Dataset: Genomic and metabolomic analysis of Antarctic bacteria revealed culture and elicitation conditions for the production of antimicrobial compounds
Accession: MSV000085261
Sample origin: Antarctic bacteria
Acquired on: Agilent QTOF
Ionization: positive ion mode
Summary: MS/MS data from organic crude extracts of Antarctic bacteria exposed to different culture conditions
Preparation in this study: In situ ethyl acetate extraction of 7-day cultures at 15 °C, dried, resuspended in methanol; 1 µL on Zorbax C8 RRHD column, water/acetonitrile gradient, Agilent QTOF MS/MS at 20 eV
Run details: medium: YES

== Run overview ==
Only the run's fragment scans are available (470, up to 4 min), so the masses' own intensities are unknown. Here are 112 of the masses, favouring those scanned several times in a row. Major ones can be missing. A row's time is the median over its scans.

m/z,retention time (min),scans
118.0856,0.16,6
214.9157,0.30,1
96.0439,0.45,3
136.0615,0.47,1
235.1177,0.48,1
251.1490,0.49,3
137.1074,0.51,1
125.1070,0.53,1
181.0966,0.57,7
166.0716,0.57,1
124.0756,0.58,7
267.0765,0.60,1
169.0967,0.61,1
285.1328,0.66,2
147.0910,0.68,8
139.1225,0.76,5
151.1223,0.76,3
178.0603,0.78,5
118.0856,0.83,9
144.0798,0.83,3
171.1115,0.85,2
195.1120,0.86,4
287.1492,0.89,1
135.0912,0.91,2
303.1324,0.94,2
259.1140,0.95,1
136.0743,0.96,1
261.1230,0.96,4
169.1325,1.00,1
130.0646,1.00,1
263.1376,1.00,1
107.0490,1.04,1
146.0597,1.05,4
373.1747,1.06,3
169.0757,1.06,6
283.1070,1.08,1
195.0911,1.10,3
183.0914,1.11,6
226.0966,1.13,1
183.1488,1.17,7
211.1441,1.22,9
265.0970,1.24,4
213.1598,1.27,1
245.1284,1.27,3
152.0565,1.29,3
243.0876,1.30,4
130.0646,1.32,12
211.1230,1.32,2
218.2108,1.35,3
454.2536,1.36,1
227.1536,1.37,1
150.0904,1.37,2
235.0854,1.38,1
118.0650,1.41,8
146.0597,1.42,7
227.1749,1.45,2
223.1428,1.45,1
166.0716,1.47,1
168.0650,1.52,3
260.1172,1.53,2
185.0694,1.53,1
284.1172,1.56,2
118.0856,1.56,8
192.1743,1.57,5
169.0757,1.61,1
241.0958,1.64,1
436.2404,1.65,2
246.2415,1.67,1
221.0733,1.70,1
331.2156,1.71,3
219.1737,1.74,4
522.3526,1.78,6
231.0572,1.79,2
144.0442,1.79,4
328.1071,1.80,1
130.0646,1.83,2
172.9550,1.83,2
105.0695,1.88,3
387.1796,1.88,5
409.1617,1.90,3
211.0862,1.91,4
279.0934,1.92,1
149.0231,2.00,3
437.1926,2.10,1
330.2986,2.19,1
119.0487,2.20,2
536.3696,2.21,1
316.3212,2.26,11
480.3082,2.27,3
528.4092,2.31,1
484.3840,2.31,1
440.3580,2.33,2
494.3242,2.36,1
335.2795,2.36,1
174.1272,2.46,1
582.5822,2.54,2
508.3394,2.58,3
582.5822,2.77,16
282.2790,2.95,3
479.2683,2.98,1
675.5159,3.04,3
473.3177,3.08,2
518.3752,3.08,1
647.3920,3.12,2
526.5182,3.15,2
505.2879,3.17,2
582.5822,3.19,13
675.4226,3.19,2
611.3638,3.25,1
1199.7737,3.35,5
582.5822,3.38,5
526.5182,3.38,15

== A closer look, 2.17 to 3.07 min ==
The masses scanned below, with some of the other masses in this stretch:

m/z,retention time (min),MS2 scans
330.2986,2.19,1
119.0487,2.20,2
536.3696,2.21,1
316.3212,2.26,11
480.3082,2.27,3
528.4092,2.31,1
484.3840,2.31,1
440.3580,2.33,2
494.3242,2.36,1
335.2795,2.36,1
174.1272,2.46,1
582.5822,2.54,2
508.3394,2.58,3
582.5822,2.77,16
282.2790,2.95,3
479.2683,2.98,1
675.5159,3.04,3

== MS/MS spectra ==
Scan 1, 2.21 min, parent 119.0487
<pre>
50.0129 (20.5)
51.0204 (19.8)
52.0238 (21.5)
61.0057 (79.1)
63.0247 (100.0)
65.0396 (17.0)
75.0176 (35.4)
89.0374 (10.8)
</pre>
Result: Ion formula C8H7O+; adduct and structure open. This scan alone may not settle the call. Some main peaks are unassigned, so the spectrum may be mixed.

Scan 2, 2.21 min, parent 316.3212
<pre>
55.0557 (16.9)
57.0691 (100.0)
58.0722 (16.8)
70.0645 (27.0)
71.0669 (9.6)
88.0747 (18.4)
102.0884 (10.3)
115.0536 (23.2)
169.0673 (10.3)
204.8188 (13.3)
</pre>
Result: Tentatively 2-[2-hydroxyethyl(pentadecyl)amino]ethanol, CCCCCCCCCCCCCCCN(CCO)CCO or a related isomer (C19H41NO2, [M+H]+). This scan alone may not settle the call.
Fragment ions:
m/z 57.0691 C4H9+
m/z 70.0645 C4H8N+
m/z 88.0747 C4H10NO+

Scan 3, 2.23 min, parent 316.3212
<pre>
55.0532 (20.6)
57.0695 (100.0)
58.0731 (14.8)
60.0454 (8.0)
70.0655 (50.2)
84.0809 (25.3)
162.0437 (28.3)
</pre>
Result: Tentatively 2-[2-hydroxyethyl(pentadecyl)amino]ethanol, CCCCCCCCCCCCCCCN(CCO)CCO or a related isomer (C19H41NO2, [M+H]+). Likely class: Organonitrogen compounds.
Fragment ions:
m/z 55.0532 C4H7+
m/z 57.0695 C4H9+
m/z 60.0454 C2H6NO+
m/z 70.0655 C4H8N+
m/z 84.0809 C5H10N+

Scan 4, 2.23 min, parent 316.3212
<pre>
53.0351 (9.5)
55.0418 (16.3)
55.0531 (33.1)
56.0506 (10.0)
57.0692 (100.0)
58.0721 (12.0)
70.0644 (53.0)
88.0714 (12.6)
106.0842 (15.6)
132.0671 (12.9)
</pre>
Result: Tentatively 2-[2-hydroxyethyl(pentadecyl)amino]ethanol, CCCCCCCCCCCCCCCN(CCO)CCO or a related isomer (C19H41NO2, [M+H]+).
Fragment ions:
m/z 55.0531 C4H7+
m/z 56.0506 C3H6N+
m/z 57.0692 C4H9+
m/z 70.0644 C4H8N+

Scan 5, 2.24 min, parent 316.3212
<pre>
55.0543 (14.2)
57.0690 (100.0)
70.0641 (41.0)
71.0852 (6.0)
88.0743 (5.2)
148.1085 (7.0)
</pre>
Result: Tentatively 2-[2-hydroxyethyl(pentadecyl)amino]ethanol, CCCCCCCCCCCCCCCN(CCO)CCO or a related isomer (C19H41NO2, [M+H]+).
Fragment ions:
m/z 55.0543 C4H7+
m/z 57.0690 C4H9+
m/z 70.0641 C4H8N+
m/z 71.0852 C5H11+
m/z 88.0743 C4H10NO+

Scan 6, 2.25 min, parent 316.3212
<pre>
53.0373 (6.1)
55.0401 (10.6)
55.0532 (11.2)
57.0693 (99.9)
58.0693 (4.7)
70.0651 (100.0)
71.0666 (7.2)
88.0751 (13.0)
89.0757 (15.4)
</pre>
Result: Tentatively 2-[2-hydroxyethyl(pentadecyl)amino]ethanol, CCCCCCCCCCCCCCCN(CCO)CCO or a related isomer (C19H41NO2, [M+H]+). Likely class: Organonitrogen compounds.
Fragment ions:
m/z 53.0373 C4H5+
m/z 55.0532 C4H7+
m/z 57.0693 C4H9+
m/z 70.0651 C4H8N+
m/z 88.0751 C4H10NO+

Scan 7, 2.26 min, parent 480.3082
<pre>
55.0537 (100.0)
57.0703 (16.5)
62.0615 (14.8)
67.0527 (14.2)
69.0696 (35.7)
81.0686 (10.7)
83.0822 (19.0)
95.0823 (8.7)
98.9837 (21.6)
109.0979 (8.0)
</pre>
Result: Likely the lipid LPE 18:1 (C23H46NO7P, [M+H]+).
Fragment ions:
m/z 55.0537 C4H7+
m/z 57.0703 C4H9+
m/z 62.0615 C2H8NO+
m/z 67.0527 C5H7+
m/z 69.0696 C5H9+
m/z 81.0686 C6H9+
m/z 98.9837 H4O4P+

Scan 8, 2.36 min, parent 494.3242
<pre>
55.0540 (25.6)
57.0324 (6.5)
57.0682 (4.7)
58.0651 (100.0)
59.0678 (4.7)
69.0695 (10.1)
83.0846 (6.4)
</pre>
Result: Tentatively the lipid LPE 19:1 (C24H48NO7P, [M+H]+).
Fragment ions:
m/z 55.0540 C4H7+
m/z 57.0324 C3H5O+
m/z 57.0682 C4H9+
m/z 58.0651 C3H8N+
m/z 69.0695 C5H9+
m/z 83.0846 C6H11+

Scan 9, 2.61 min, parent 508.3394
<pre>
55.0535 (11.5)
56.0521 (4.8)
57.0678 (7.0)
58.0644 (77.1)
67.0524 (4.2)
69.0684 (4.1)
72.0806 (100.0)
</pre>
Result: By mass alone: 72.0806 C4H10N+, 58.0644 C3H8N+, 55.0535 C4H7+. Formula candidates: C32H46NO4+ 0.48.

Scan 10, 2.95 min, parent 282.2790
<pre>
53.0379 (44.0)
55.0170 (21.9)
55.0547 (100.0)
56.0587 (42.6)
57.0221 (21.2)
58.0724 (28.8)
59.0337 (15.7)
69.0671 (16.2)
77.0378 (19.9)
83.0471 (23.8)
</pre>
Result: Tentative composition C18H36NO+. May be an in-source fragment.
Fragment ions:
m/z 53.0379 C4H5+
m/z 55.0170 C3H3O+
m/z 55.0547 C4H7+
m/z 77.0378 C6H5+

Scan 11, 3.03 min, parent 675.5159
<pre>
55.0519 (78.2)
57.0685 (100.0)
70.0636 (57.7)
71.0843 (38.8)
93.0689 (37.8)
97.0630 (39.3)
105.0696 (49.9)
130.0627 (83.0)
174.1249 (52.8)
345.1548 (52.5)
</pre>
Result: By mass alone: 71.0843 C5H11+, 70.0636 C4H8N+, 57.0685 C4H9+. Often a marker: 70.0636 (proline immonium); isomers are possible.

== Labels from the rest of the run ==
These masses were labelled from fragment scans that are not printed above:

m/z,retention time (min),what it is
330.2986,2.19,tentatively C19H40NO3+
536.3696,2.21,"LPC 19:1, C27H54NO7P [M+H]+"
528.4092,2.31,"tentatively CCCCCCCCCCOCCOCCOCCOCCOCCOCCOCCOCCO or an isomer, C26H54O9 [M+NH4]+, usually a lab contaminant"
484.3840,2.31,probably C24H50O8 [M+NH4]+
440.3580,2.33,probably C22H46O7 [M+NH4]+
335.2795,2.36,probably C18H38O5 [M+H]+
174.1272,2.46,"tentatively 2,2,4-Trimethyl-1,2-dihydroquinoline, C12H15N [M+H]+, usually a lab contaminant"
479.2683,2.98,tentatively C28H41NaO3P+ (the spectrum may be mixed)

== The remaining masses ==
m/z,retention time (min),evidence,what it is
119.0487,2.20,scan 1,probably C8H7O+ (the spectrum may be mixed)
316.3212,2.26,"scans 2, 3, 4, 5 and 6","tentatively 2-[2-hydroxyethyl(pentadecyl)amino]ethanol or an isomer, C19H41NO2 [M+H]+, usually a lab contaminant"
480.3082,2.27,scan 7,"likely LPE 18:1, C23H46NO7P [M+H]+"
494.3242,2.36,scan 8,"tentatively LPE 19:1, C24H48NO7P [M+H]+"
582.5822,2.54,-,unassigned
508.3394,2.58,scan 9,unassigned
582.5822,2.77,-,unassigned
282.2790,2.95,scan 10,tentatively C18H36NO+
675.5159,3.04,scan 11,unassigned